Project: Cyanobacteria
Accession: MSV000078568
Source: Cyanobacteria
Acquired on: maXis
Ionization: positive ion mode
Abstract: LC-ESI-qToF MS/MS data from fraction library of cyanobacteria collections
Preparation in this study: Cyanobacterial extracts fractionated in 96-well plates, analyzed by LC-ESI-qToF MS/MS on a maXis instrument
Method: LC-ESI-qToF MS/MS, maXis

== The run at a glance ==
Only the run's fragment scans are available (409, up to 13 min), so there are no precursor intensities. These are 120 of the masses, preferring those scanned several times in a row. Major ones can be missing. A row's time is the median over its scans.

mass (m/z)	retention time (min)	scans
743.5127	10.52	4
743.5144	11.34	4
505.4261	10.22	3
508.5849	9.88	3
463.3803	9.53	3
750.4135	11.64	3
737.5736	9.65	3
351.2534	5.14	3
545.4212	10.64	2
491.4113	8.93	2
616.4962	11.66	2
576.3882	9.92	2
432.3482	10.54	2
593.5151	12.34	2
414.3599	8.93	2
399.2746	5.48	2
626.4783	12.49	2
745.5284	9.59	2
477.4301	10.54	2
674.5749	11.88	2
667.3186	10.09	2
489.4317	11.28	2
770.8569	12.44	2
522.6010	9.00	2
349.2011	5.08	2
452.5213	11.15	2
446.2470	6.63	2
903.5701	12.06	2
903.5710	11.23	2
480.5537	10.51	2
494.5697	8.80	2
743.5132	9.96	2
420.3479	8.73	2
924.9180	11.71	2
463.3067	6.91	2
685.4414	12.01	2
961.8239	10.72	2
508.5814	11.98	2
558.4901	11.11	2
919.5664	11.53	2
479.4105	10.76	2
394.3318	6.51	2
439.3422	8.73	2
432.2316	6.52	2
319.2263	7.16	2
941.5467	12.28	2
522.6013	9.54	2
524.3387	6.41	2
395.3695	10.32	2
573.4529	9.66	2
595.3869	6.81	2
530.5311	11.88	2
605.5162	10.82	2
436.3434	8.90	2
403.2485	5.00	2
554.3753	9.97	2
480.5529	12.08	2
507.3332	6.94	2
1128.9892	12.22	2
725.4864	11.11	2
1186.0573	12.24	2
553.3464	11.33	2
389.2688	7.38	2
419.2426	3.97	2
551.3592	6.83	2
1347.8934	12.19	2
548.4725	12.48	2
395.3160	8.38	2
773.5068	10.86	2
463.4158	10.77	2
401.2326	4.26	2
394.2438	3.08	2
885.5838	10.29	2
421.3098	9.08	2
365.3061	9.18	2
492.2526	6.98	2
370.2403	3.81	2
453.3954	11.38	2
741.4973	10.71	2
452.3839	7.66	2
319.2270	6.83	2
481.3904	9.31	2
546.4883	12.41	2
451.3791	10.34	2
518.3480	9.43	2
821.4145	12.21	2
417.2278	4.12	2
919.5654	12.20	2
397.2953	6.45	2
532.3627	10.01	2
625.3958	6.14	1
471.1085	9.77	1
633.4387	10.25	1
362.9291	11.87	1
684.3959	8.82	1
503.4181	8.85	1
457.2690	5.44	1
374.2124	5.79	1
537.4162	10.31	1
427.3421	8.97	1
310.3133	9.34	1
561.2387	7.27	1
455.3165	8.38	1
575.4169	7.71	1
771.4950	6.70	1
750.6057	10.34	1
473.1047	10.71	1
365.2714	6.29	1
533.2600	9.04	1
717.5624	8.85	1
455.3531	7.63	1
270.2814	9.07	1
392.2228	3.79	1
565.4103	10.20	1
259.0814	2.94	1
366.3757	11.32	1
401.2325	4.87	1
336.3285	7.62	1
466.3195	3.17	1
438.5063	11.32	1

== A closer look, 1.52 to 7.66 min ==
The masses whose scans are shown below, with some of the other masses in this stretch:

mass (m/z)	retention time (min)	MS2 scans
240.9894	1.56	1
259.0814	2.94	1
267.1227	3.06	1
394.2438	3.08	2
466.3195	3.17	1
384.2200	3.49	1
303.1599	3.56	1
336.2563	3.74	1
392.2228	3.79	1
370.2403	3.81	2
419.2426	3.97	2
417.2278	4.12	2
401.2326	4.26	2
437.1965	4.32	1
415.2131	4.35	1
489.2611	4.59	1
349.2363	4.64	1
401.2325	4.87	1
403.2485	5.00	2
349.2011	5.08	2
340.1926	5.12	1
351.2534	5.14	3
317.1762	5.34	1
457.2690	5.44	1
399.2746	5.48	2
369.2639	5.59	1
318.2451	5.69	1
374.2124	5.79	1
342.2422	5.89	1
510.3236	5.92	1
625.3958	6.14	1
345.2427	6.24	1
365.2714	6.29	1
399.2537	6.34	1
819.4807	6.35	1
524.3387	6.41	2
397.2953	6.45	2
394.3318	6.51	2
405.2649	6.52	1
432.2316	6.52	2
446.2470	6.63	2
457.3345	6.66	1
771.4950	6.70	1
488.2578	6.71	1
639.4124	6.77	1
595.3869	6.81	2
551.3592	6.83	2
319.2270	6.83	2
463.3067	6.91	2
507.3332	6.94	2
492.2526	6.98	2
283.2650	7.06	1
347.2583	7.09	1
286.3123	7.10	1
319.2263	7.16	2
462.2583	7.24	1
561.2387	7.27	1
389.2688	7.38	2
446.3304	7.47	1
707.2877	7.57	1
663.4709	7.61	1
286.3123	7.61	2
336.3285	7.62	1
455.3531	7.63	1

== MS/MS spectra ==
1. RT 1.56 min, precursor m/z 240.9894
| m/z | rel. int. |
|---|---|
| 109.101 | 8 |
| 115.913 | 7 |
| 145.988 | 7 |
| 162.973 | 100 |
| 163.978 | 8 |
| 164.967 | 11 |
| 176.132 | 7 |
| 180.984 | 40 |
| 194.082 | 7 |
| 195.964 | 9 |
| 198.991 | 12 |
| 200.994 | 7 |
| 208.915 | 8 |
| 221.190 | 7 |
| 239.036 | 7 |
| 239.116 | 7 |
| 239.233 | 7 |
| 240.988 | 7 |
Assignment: Reads as inorganic or metal-containing ion. This scan alone may not settle the call.

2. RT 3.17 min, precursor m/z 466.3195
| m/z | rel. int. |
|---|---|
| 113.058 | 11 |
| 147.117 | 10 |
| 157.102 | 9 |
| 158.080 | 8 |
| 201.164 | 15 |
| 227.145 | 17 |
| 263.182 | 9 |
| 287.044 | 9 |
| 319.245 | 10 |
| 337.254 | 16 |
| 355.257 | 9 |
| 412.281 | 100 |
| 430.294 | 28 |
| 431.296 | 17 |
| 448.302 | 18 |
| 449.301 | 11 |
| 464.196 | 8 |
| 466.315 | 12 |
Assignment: [M+H]+ of C26H43NO6; a weak lead is glycocholic acid, CC(CCC(=O)NCC(=O)O)C1CCC2C3C(O)CC4CC(O)CCC4(C)C3CC(O)C12C or something close to it. Likely class: Steroids and steroid derivatives.
Peak formulas, by exact mass:
147.117 = C11H15+
157.102 = C12H13+
158.080 = C7H12NO3+
201.164 = C15H21+
227.145 = C16H19O+
337.254 = C24H33O+
430.294 = C26H40NO4+
448.302 = C26H42NO5+
466.315 = C26H44NO6+ precursor

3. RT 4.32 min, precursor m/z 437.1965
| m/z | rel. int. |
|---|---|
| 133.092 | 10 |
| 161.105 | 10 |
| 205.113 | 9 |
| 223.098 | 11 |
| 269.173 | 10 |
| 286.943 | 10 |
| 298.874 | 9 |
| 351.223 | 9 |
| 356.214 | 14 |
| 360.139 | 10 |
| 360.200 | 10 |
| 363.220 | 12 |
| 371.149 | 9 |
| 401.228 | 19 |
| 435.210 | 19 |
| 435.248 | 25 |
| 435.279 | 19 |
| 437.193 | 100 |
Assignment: Ion formula probably C24H30NaO6+. Another ion of the same compound would help confirm this.

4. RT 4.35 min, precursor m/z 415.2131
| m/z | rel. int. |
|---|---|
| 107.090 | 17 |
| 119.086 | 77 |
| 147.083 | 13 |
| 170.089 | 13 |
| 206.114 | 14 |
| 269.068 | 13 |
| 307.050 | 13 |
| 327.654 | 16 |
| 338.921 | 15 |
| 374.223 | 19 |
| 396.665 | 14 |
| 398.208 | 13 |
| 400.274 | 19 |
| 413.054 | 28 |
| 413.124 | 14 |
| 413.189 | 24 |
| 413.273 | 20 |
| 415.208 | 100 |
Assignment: Ion formula probably C24H31O6+. This scan alone may not settle the call. Much of the strong signal is not assigned to this ion.

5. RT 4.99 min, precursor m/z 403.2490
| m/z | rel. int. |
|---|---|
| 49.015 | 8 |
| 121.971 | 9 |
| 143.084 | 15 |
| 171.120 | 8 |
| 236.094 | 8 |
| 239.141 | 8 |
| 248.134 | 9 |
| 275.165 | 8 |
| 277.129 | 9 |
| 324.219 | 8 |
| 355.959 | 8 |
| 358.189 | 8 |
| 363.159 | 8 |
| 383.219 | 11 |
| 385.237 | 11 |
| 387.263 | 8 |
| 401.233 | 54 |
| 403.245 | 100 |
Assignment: Ion formula probably C25H31N4O+.

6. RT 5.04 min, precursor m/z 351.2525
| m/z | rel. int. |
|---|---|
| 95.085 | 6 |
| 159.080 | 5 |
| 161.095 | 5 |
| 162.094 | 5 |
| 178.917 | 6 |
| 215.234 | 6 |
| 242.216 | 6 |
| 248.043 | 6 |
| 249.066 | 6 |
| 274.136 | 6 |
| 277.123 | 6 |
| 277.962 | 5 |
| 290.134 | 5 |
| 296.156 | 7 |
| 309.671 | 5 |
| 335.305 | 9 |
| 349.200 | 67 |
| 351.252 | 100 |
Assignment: Ion formula probably C19H36NaO4+. Another ion of the same compound would help confirm this.

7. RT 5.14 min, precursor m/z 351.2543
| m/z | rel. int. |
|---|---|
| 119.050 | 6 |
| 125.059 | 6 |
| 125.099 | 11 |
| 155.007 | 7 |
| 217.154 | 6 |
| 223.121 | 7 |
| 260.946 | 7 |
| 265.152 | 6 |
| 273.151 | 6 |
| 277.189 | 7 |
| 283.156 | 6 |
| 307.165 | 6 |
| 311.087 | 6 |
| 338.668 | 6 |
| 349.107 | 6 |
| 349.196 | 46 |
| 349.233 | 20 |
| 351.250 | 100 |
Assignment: Ion formula probably C19H36NaO4+. Another ion of the same compound would help confirm this.

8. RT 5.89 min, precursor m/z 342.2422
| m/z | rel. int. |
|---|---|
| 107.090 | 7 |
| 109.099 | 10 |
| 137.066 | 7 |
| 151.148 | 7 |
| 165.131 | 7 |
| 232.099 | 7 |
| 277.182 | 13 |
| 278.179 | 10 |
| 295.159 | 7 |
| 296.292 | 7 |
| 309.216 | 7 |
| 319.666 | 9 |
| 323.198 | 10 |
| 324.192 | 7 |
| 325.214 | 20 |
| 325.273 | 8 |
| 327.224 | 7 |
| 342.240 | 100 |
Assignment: Ion formula probably C22H32NO2+. This scan alone may not settle the call.

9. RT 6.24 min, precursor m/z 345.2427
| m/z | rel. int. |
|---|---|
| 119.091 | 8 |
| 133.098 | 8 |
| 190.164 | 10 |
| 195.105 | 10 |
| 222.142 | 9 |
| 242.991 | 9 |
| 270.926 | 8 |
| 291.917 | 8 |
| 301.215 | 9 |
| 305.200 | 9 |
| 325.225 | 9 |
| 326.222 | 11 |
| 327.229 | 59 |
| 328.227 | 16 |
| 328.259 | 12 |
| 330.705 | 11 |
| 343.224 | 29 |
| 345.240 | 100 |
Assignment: Ion formula probably C22H33O3+.

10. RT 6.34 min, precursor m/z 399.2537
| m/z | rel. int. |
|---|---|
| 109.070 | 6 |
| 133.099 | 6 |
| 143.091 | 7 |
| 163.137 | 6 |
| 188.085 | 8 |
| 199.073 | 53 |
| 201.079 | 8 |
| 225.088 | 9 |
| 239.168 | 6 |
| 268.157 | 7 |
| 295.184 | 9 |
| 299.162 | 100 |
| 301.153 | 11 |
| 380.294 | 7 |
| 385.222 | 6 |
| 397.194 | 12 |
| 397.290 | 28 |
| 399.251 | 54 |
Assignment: Likely formula C18H39O7P ([M+H]+, ion C18H40O7P+). Likely class: Organic phosphoric acids and derivatives.
Peak formulas, by exact mass:
225.088 = C8H18O5P+
299.162 = C12H28O6P+
301.153 = C15H26O4P+
399.251 = C18H40O7P+ precursor
Ranked candidates for C18H39O7P [M+H]+:
Tri(butoxyethyl)phosphate, CCCCOC(C)OP(=O)(OC(C)OCCCC)OC(C)OCCCC: 0.55
tris[1-(2-methylpropoxy)ethyl] phosphate, CC(C)COC(C)OP(=O)(OC(C)OCC(C)C)OC(C)OCC(C)C: 0.06
not listed: 0.39

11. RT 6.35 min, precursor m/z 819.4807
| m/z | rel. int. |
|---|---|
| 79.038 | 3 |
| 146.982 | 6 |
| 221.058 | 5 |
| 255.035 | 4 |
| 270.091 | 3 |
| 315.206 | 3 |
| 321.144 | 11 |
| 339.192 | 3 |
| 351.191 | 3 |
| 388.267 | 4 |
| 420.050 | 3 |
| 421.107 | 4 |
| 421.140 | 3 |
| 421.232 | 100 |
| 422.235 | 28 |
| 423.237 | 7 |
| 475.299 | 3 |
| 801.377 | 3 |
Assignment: Comes out with scan 10, and the two masses fit one molecule, C18H39O7P, as [M+H]+ there and [2M+Na]+ here. So this ion is probably C36H78NaO14P2+.

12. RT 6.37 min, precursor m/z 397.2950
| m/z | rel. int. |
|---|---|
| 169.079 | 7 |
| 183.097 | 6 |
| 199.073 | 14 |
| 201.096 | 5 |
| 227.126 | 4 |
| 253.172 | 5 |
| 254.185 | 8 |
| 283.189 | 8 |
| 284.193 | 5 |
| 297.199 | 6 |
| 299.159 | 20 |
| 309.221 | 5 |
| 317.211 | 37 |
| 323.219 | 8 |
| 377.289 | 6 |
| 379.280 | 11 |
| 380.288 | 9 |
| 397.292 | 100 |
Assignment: Likely formula C23H40O5 ([M+H]+, ion C23H41O5+). This scan alone may not settle the call.
Peak formulas, by exact mass:
227.126 = C12H19O4+
283.189 = C16H27O4+
309.221 = C22H29O+
317.211 = C20H29O3+
323.219 = C19H31O4+
379.280 = C23H39O4+
397.292 = C23H41O5+ precursor
Ranked candidates for C23H40O5 [M+H]+:
CCCCCCC(C)(C)c1ccc(OCCOCCOCCOCCO)cc1: 0.31
CCCC(C)(CC(C)C)c1ccc(OCCOCCOCCOCCO)cc1: 0.04
CCC(C)CCC(CC)c1ccc(OCCOCCOCCOCCO)cc1: 0.03
not listed: 0.62

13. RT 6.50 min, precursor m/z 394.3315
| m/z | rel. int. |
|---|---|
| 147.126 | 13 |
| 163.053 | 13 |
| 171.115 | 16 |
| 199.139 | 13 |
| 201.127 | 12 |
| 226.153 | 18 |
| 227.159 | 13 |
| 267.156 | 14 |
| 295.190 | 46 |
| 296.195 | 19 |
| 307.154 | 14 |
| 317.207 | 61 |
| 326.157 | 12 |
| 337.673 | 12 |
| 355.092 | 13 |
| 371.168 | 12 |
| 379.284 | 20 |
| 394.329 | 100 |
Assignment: Ion formula probably C22H45NNaO3+. Another ion of the same compound would help confirm this. Much of the strong signal is not assigned to this ion.

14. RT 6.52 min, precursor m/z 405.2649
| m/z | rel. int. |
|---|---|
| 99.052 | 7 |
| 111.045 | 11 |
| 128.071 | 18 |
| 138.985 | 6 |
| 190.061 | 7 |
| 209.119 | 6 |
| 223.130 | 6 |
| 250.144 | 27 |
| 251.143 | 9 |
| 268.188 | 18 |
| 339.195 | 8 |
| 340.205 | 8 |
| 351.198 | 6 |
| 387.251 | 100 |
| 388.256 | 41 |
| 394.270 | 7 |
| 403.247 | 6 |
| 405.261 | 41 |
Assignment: Ion formula probably C24H37O5+.
Peak formulas, by exact mass:
111.045 = C6H7O2+
209.119 = C12H17O3+
339.195 = C22H27O3+
387.251 = C24H35O4+
405.261 = C24H37O5+ precursor

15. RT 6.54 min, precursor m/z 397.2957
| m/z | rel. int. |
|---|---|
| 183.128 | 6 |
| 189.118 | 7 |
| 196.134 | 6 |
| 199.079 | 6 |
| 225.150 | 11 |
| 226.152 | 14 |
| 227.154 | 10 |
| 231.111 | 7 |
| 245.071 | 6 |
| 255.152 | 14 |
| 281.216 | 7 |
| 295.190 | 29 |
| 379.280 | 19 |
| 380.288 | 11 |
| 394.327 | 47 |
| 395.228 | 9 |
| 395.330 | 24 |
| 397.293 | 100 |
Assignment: The ion is C23H41O5+. This scan alone may not settle the call.

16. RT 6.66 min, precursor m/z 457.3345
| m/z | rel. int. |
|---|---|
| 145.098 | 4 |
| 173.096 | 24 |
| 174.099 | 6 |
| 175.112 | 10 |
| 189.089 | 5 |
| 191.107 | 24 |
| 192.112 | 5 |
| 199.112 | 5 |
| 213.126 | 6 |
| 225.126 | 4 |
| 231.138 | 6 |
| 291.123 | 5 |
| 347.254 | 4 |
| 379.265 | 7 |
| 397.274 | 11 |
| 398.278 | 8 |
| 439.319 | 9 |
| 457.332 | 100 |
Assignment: Ion formula probably C29H45O4+.
Peak formulas, by exact mass:
173.096 = C12H13O+
175.112 = C12H15O+
189.089 = C12H13O2+
191.107 = C12H15O2+
199.112 = C14H15O+
213.126 = C15H17O+
225.126 = C16H17O+
231.138 = C15H19O2+
347.254 = C22H35O3+
379.265 = C26H35O2+
397.274 = C26H37O3+
439.319 = C29H43O3+
457.332 = C29H45O4+ precursor

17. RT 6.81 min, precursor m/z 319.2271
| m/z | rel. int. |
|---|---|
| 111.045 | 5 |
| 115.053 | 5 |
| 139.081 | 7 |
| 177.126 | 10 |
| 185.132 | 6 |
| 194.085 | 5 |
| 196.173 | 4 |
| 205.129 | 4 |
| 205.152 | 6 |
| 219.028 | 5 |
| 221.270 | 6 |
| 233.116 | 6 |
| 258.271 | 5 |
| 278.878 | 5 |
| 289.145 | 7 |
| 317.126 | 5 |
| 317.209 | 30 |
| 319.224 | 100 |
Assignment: Ion formula probably C20H31O3+. This scan alone may not settle the call.

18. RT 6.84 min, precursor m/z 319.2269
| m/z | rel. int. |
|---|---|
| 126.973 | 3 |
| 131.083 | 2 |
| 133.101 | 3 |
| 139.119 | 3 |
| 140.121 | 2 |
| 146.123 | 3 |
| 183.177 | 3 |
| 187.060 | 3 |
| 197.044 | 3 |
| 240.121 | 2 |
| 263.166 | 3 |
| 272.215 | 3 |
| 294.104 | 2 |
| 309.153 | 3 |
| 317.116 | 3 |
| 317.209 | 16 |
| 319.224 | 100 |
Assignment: Ion formula probably C20H31O3+. This scan alone may not settle the call.

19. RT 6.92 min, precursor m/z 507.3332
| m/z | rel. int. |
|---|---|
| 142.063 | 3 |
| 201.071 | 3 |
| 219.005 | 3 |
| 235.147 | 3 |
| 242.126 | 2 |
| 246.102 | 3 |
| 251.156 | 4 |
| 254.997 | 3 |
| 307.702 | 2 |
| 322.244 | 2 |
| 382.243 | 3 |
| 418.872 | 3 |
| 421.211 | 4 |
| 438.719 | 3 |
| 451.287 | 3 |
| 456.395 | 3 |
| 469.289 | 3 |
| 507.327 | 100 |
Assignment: Ion formula probably C27H48NaO7+. Another ion of the same compound would help confirm this.

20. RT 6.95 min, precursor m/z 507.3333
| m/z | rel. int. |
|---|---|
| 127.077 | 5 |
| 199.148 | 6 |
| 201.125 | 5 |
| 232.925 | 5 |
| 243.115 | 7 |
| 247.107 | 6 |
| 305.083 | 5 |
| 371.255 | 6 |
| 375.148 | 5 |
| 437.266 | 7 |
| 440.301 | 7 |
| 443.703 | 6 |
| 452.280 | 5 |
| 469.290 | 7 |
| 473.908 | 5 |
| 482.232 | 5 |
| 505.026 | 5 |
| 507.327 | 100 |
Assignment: Ion formula probably C27H48NaO7+. Another ion of the same compound would help confirm this.

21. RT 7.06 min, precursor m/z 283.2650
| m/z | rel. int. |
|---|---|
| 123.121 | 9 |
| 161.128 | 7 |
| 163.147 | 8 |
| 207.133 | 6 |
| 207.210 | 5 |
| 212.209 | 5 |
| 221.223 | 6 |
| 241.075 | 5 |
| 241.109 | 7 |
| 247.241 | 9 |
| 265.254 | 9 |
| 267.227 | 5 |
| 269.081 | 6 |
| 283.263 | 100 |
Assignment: Ion formula probably C18H35O2+.

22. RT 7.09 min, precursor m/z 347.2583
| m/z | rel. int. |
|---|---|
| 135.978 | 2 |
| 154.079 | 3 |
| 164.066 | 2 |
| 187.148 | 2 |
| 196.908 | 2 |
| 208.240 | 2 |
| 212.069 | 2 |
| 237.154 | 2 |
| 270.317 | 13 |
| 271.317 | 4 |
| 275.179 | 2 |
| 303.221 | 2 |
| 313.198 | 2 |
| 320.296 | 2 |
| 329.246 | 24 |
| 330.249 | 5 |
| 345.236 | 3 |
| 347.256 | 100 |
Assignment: Ion formula probably C22H35O3+.
Peak formulas, by exact mass:
187.148 = C14H19+
329.246 = C22H33O2+
347.256 = C22H35O3+ precursor

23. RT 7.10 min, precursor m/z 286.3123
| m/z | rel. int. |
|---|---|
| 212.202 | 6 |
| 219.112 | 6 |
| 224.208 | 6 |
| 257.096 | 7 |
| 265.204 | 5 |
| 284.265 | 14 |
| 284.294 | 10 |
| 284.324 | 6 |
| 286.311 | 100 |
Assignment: The ion is C18H40NO+. This scan alone may not settle the call.

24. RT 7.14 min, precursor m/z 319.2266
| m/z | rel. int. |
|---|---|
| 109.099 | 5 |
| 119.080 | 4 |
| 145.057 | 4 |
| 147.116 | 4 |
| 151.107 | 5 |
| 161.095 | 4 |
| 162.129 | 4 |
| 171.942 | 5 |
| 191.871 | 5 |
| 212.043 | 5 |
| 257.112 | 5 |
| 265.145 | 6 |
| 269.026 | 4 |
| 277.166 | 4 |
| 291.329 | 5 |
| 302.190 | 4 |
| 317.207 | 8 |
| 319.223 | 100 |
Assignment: Ion formula probably C20H31O3+. This scan alone may not settle the call.

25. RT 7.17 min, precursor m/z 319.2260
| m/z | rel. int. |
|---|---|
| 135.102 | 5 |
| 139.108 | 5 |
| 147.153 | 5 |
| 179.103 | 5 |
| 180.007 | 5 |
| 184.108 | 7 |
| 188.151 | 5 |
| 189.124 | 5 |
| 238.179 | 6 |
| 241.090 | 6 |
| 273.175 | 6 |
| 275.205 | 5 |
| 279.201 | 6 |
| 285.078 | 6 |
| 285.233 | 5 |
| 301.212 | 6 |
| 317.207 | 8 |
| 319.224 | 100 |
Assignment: Ion formula probably C20H31O3+. This scan alone may not settle the call.

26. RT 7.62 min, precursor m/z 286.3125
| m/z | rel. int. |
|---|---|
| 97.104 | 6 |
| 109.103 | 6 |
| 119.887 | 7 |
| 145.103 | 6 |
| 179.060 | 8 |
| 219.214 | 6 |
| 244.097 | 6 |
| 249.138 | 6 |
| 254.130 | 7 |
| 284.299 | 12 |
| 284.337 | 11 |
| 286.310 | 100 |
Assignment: Ion formula probably C18H40NO+. This scan alone may not settle the call.

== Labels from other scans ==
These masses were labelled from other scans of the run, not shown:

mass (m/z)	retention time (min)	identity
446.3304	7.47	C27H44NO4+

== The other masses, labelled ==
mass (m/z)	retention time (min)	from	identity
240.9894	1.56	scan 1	probably an inorganic or metal-containing ion
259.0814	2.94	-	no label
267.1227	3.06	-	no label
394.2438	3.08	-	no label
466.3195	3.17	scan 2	tentatively glycocholic acid or an isomer, C26H43NO6 [M+H]+
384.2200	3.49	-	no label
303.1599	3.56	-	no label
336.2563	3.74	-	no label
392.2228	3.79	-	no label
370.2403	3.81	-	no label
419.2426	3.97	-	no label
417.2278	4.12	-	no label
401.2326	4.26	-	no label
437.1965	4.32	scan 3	tentatively C24H30NaO6+
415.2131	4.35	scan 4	tentatively C24H31O6+ (the spectrum may be mixed)
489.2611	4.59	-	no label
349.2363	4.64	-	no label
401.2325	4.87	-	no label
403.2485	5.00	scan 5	tentatively C25H31N4O+
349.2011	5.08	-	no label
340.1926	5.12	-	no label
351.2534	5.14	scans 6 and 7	tentatively C19H36NaO4+
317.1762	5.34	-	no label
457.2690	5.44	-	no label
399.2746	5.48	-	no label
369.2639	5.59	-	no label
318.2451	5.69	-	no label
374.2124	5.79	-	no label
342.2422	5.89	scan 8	tentatively C22H32NO2+
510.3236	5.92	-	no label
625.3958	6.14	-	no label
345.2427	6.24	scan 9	tentatively C22H33O3+
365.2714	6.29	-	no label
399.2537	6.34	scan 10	probably C18H39O7P [M+H]+
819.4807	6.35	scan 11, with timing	probably [2M+Na]+ of the molecule that gives 399.2537 (C18H39O7P)
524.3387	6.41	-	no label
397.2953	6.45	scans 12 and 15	probably C23H40O5 [M+H]+
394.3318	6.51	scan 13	tentatively C22H45NNaO3+ (the spectrum may be mixed)
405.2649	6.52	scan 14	tentatively C24H37O5+
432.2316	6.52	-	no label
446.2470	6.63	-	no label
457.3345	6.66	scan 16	tentatively C29H45O4+
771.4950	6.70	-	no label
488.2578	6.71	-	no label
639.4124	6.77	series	likely an ethoxylated polymer, one of a series with steps of C2H4O
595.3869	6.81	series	likely an ethoxylated polymer, one of a series with steps of C2H4O
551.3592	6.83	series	likely an ethoxylated polymer, one of a series with steps of C2H4O
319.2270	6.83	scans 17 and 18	tentatively C20H31O3+
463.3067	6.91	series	likely an ethoxylated polymer, one of a series with steps of C2H4O
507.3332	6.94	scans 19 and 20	tentatively C27H48NaO7+, in a PEG-type series, so probably a contaminant
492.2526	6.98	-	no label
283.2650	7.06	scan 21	tentatively C18H35O2+
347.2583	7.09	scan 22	tentatively C22H35O3+
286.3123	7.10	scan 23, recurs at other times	probably C18H40NO+ (perhaps background, or a peak's tail)
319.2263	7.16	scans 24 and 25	tentatively C20H31O3+
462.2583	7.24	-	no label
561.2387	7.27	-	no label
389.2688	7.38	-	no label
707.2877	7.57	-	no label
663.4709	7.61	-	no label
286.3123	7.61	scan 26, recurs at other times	tentatively C18H40NO+ (perhaps background, or a peak's tail)
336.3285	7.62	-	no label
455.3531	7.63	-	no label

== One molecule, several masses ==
- At 6.34 min, 2 masses probably come from one molecule, C18H39O7P: 399.2537 [M+H]+ and 819.4807 [2M+Na]+.